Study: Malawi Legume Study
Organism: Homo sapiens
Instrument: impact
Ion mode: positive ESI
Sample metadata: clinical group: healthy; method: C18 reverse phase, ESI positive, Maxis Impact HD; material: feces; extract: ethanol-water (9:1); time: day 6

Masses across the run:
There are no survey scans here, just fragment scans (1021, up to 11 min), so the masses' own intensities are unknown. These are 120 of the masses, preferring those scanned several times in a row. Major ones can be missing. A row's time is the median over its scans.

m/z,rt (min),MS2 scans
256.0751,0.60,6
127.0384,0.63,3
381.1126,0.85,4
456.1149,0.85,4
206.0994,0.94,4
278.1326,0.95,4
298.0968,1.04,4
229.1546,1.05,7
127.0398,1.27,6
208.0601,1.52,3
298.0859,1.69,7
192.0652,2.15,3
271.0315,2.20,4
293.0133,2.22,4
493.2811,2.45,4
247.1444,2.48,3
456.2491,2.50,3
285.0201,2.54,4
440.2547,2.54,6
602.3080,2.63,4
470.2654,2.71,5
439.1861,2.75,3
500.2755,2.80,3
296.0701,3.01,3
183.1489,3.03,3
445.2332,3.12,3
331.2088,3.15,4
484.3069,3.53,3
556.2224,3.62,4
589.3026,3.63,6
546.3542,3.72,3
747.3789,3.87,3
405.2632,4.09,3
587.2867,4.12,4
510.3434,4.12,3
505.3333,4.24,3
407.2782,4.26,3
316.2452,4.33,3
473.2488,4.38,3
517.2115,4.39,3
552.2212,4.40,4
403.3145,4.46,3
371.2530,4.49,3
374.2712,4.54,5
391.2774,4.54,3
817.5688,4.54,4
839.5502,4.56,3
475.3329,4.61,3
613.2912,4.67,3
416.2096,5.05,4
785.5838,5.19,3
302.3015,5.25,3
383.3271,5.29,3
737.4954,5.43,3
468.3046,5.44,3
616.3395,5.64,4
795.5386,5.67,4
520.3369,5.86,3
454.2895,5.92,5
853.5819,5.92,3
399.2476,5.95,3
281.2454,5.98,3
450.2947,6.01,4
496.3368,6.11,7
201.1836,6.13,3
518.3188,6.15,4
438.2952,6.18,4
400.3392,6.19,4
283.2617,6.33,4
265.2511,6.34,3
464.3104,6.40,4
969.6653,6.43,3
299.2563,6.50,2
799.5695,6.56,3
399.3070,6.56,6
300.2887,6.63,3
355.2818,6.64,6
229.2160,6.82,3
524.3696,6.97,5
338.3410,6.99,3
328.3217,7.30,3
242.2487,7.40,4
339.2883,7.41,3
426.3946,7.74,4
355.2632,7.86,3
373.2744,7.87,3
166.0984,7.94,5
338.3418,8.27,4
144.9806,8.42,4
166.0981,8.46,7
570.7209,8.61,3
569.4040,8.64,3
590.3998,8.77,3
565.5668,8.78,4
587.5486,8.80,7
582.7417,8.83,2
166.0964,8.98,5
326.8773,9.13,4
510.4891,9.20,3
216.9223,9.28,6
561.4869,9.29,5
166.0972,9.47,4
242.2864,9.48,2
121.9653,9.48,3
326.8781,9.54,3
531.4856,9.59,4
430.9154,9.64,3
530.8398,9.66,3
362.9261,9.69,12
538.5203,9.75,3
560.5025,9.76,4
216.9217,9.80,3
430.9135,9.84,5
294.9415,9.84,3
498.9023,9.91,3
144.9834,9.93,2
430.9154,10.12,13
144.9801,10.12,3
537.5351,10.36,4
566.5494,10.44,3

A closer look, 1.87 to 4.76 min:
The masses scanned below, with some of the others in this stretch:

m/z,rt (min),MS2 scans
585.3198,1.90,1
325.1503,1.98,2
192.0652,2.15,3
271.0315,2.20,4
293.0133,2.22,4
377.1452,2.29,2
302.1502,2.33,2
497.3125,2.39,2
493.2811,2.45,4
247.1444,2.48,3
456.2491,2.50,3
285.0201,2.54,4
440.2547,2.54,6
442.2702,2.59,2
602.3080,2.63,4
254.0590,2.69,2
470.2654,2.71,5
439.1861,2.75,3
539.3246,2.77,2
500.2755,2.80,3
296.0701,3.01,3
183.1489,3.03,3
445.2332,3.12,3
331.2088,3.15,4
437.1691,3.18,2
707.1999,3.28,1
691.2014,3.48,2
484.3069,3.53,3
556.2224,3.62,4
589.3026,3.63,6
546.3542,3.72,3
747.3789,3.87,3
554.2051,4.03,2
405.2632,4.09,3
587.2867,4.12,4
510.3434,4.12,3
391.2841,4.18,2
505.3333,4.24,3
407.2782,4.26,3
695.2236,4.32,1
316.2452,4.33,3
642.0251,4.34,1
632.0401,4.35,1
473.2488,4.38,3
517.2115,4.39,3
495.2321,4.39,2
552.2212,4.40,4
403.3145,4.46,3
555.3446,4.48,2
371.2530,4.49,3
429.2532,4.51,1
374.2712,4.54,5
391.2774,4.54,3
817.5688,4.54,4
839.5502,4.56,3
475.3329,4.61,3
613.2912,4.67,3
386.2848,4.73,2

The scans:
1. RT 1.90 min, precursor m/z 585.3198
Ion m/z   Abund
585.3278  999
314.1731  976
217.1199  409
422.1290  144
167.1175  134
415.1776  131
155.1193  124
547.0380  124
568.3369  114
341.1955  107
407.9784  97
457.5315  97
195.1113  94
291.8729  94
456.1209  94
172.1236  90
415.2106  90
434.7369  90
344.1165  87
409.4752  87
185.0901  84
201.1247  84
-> Ion C26H45N6O9+, likely [M+H]+ of C26H44N6O9; structure open. Class: Polypeptides. This scan alone may not settle the call.
Peak assignments: 167.1175 C9H15N2O+; 201.1247 C9H17N2O3+; 585.3278 precursor
Chance of each structure for C26H44N6O9 [M+H]+: CC(N)C(=O)NC(C(=O)NC(C(=O)N1CCCC1C(=O)N1CCCC1C(=O)NC(C(=O)O)C(C)O)C(C)O)C(C)C (in silico), p=0.12; not listed, p=0.88

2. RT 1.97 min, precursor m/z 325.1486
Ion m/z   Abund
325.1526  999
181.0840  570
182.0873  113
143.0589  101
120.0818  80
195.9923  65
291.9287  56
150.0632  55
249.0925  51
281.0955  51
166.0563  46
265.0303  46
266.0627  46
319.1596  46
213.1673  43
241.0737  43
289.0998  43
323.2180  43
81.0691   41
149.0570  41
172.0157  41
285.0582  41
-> Tentative composition C14H21N4O5+. This scan alone may not settle the call.
Peak assignments: 81.0691 C6H9+; 120.0818 C8H10N+; 149.0570 C4H9N2O4+; 325.1526 precursor

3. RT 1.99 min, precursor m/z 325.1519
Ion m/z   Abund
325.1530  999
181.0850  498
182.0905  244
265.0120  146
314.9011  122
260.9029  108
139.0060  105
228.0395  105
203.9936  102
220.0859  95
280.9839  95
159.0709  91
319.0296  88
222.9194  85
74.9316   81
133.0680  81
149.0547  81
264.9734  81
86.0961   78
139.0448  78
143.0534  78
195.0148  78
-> Tentative composition C14H21N4O5+. This scan alone may not settle the call.

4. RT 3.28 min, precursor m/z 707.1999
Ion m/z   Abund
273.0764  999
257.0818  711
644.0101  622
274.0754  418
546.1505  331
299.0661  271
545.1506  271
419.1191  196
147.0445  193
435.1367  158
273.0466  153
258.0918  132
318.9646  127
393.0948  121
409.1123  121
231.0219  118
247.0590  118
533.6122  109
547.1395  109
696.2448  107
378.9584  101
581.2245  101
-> Tentative composition C36H35O15+. This scan alone may not settle the call.
Peak assignments: 147.0445 C9H7O2+; 247.0590 C13H11O5+; 257.0818 C15H13O4+; 273.0466 C7H13O11+; 273.0764 C15H13O5+; 393.0948 C22H17O7+; 409.1123 C19H21O10+; 419.1191 C17H23O12+; 547.1395 C33H23O8+

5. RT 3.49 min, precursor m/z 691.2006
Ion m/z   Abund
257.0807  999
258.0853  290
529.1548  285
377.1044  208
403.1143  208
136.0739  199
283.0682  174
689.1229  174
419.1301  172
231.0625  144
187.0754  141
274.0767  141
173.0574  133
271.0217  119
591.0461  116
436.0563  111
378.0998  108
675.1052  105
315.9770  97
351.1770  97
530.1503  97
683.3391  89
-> Ion C36H35O14+, likely [M+H]+ of C36H34O14; structure open. This scan alone may not settle the call.
Peak assignments: 187.0754 C12H11O2+; 257.0807 C15H13O4+; 283.0682 C9H15O10+; 351.1770 C26H23O+; 377.1044 C22H17O6+; 419.1301 C28H19O4+
Chance of each structure for C36H34O14 [M+H]+: O=C1CC(c2ccc(O)cc2)Oc2c1c(O)cc(O)c2C1CC(c2ccc(O)cc2)Oc2cc(O)cc(OC3OC(CO)C(O)C(O)C3O)c21 (in silico), p=0.15; not listed, p=0.85

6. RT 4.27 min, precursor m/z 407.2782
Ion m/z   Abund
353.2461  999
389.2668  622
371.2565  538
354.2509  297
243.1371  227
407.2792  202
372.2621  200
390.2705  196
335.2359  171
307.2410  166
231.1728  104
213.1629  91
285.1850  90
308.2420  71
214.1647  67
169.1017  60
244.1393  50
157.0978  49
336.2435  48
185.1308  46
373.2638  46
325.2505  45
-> Tentatively 3-alpha-7-beta-12-keto, CC(CCC(=O)O)C1CCC2C3C(O)CC4CC(O)CCC4(C)C3CC(=O)C12C (C24H38O5, [M+H]+).
Peak assignments: 169.1017 C13H13+; 213.1629 C16H21+; 231.1728 C16H23O+; 307.2410 C23H31+; 325.2505 C23H33O+; 335.2359 C24H31O+; 353.2461 C24H33O2+ (3 H2O lost); 371.2565 C24H35O3+ (2 H2O lost); 389.2668 C24H37O4+ (H2O lost); 407.2792 precursor
Chance of each structure for C24H38O5 [M+H]+: 3-alpha-7-beta-12-keto, CC(CCC(=O)O)C1CCC2C3C(O)CC4CC(O)CCC4(C)C3CC(=O)C12C, p=0.56; 3alpha,12beta-Dihydroxy-11-oxo-5beta-cholan-24-oic Acid, CC(CCC(=O)O)C1CCC2C3CCC4CC(O)CCC4(C)C3C(=O)C(O)C12C, p=0.05; CC(CCC(=O)O)C1CC(=O)C2C3CCC4CC(O)CCC4(C)C3CC(O)C12C, p=0.04; not listed, p=0.35

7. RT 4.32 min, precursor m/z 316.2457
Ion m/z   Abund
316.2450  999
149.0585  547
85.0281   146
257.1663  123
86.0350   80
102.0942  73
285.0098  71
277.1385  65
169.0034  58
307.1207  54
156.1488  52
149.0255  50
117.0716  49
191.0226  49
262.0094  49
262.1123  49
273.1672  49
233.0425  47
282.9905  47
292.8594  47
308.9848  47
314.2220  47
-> Small ions: 156.1488 C8H18N3+, 85.0281 C4H5O2+.

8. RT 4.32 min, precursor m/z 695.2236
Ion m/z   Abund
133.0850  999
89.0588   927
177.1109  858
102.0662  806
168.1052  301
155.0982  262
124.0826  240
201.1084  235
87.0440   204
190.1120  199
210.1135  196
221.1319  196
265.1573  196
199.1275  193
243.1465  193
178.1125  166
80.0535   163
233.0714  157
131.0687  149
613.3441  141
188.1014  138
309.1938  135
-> Small ions: 89.0588 C4H9O2+, 87.0440 C4H7O2+. Often a marker: 89.0588 (polyethylene glycol unit); isomers are possible.

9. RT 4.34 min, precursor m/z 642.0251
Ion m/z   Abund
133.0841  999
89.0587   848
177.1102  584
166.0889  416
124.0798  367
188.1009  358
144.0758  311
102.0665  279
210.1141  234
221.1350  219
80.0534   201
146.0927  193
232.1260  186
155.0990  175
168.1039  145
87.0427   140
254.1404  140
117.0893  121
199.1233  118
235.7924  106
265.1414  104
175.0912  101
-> Small ions: 144.0758 C5H10N3O2+, 89.0587 C4H9O2+. Often a marker: 89.0587 (polyethylene glycol unit); isomers are possible.

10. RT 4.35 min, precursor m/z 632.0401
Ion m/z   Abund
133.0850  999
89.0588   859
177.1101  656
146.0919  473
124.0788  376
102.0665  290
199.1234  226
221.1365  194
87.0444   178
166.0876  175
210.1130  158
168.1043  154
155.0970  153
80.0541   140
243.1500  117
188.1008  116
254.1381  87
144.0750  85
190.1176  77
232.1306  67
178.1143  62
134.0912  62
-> Small ions: 166.0876 C9H12NO2+, 89.0588 C4H9O2+, 87.0444 C4H7O2+. Often a marker: 89.0588 (polyethylene glycol unit); isomers are possible.

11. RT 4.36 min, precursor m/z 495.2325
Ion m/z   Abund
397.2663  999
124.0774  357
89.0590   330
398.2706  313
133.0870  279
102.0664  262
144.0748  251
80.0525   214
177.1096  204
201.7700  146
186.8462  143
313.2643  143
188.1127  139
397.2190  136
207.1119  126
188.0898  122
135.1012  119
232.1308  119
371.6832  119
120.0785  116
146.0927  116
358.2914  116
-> Small ions: 135.1012 C6H15O3+, 89.0590 C4H9O2+. Often a marker: 89.0590 (polyethylene glycol unit); isomers are possible.

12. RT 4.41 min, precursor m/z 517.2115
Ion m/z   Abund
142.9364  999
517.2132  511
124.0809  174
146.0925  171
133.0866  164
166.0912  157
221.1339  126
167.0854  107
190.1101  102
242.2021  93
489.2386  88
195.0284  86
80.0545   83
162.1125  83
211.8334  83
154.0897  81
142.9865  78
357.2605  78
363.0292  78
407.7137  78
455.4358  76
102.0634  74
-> Small ions: 133.0866 C6H13O3+. Often a marker: 133.0866 (polyethylene glycol unit); isomers are possible.

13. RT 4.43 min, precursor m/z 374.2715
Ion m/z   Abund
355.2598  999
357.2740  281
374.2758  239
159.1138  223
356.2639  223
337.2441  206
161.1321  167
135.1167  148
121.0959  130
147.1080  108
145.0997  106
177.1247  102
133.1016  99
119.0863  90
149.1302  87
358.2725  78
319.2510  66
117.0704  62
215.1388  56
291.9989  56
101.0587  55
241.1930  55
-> The ion is C23H36NO3+. This scan alone may not settle the call. Some main peaks are unassigned, so the spectrum may be mixed.

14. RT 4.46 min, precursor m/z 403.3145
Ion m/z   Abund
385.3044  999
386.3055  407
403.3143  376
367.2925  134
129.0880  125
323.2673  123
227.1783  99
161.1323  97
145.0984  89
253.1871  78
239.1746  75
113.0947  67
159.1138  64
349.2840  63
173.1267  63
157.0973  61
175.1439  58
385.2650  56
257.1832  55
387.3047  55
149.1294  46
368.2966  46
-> Tentative composition C21H43N2O5+. This scan alone may not settle the call.
Peak assignments: 145.0984 C6H13N2O2+; 149.1294 C6H17N2O2+; 157.0973 C7H13N2O2+; 159.1138 C7H15N2O2+; 161.1323 C12H17+; 175.1439 C8H19N2O2+; 323.2673 C19H35N2O2+; 349.2840 C21H37N2O2+ (3 H2O lost); 385.3044 C21H41N2O4+ (H2O lost); 403.3143 precursor

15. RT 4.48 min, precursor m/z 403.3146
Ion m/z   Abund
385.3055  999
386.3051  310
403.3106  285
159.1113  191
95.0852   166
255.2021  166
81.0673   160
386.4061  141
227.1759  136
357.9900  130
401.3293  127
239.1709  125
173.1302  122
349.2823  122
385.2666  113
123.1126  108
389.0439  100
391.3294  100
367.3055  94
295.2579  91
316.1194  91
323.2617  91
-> Tentative composition C21H43N2O5+. This scan alone may not settle the call.

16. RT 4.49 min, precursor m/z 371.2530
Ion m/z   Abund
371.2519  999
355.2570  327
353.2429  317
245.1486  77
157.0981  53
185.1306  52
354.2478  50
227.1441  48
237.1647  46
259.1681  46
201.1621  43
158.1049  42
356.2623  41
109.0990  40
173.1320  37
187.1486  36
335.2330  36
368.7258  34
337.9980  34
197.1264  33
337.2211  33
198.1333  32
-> Tentative composition C19H35N2O5+. This scan alone may not settle the call.
Peak assignments: 157.0981 C7H13N2O2+; 173.1320 C13H17+; 187.1486 C14H19+; 227.1441 C16H19O+; 237.1647 C18H21+; 245.1486 C11H21N2O4+; 259.1681 C17H23O2+; 335.2330 C19H31N2O3+ (2 H2O lost); 353.2429 C19H33N2O4+ (H2O lost); 371.2519 precursor

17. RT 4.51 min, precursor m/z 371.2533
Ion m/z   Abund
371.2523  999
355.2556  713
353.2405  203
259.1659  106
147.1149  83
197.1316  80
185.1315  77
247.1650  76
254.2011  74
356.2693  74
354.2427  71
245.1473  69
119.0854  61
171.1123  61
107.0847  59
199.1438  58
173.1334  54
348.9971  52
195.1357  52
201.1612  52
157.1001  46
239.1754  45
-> Tentative composition C19H35N2O5+. This scan alone may not settle the call.

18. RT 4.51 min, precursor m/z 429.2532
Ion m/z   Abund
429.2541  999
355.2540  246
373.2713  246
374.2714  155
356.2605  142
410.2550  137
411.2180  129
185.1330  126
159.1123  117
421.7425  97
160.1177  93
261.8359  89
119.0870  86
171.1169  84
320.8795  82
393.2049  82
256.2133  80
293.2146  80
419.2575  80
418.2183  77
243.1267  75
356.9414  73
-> Losses from the precursor: C2H2O3 to 355.2540. Small ions: 171.1169 C13H15+.

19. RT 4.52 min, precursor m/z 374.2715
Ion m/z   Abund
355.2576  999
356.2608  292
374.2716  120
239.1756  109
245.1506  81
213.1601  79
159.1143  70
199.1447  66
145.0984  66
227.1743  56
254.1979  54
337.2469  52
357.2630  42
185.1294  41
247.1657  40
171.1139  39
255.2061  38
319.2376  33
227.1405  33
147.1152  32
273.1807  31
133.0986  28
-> Tentative composition C23H36NO3+. This scan alone may not settle the call. Some main peaks are unassigned, so the spectrum may be mixed.

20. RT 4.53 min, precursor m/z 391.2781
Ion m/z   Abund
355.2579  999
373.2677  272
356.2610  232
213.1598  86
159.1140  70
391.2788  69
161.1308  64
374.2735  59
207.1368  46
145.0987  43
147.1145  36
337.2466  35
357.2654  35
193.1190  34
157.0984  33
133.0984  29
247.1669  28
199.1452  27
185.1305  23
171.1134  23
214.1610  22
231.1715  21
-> Losses from the precursor: H2O to 373.2677, 2 H2O to 355.2579. Formula candidates: C19H39N2O6+ 0.18.

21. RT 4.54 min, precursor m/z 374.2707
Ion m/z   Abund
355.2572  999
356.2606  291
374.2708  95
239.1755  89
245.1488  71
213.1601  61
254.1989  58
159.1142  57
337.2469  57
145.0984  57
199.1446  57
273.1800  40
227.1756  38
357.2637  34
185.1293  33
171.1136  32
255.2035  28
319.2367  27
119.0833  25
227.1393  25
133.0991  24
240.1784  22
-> Tentative composition C23H36NO3+. This scan alone may not settle the call. Some main peaks are unassigned, so the spectrum may be mixed.

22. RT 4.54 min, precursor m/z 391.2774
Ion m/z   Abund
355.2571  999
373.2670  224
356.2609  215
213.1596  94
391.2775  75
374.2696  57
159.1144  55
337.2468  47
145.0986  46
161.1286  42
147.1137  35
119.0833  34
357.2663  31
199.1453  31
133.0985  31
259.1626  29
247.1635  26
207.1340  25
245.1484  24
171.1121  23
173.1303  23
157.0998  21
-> Losses from the precursor: H2O to 373.2670, 2 H2O to 355.2571. Formula candidates: C19H39N2O6+ 0.18.

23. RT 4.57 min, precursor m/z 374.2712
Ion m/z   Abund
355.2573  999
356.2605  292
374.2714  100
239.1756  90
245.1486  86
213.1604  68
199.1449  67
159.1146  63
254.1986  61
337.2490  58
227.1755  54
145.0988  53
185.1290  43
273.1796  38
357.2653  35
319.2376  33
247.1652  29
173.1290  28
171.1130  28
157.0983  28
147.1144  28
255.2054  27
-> Tentative composition C23H36NO3+. This scan alone may not settle the call. Some main peaks are unassigned, so the spectrum may be mixed.

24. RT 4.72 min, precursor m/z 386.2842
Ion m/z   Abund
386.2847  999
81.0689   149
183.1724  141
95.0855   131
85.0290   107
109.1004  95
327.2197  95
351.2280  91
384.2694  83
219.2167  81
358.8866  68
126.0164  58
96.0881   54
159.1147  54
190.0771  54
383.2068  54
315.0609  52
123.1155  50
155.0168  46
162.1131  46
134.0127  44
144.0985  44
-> Small ions: 95.0855 C7H11+, 85.0290 C4H5O2+.

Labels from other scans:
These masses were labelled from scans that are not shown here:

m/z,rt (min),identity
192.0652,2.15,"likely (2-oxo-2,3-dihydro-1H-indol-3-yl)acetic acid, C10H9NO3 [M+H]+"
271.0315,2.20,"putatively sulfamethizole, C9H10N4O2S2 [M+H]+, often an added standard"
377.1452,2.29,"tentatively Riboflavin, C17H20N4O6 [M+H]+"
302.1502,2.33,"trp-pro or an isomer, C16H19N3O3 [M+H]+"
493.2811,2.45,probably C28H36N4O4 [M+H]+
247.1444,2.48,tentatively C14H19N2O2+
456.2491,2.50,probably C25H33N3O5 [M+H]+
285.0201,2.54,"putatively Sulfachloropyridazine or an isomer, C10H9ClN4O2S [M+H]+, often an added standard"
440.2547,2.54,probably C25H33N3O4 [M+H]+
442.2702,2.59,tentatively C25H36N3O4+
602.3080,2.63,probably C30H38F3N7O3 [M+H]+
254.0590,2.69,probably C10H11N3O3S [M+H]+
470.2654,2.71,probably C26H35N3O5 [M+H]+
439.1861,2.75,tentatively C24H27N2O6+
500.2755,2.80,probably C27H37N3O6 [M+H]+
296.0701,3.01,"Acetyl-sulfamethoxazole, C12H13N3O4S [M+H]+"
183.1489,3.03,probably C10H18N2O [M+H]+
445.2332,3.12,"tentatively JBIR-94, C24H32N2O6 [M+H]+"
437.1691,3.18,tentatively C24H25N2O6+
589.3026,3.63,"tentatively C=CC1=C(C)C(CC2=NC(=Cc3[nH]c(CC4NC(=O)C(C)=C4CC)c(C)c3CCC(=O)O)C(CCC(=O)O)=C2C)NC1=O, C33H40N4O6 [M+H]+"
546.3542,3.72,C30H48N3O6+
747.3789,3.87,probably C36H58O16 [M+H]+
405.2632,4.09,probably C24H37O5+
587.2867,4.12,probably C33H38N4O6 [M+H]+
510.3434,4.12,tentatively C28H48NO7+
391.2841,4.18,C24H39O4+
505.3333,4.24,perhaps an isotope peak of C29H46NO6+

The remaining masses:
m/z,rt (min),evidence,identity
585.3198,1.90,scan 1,probably C26H44N6O9 [M+H]+
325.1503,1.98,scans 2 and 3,tentatively C14H21N4O5+
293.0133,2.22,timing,"probably [M+Na]+ of the molecule that gives 271.0315 (putatively sulfamethizole), often an added standard"
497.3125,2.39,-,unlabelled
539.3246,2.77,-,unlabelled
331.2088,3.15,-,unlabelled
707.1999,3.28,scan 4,tentatively C36H35O15+
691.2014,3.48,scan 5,probably C36H34O14 [M+H]+
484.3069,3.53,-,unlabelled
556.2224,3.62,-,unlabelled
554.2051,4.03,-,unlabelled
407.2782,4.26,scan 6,"tentatively 3-alpha-7-beta-12-keto, C24H38O5 [M+H]+"
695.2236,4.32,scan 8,unlabelled
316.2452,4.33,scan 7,unlabelled
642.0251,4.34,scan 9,unlabelled
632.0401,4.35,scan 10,unlabelled
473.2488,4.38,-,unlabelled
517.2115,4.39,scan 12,unlabelled
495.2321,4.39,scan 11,unlabelled
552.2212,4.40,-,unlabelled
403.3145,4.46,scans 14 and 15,tentatively C21H43N2O5+
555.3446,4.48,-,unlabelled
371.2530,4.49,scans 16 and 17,tentatively C19H35N2O5+
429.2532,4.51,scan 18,unlabelled
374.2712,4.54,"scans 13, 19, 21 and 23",probably C23H36NO3+ (the spectrum may be mixed)
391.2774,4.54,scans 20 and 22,unlabelled
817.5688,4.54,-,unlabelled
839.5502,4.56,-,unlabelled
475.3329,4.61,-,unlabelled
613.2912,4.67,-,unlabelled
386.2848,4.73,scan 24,unlabelled

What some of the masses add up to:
- At 2.20 min, 2 masses probably come from one molecule, putatively sulfamethizole (C9H10N4O2S2), often an added standard: 271.0315 [M+H]+ and 293.0133 [M+Na]+.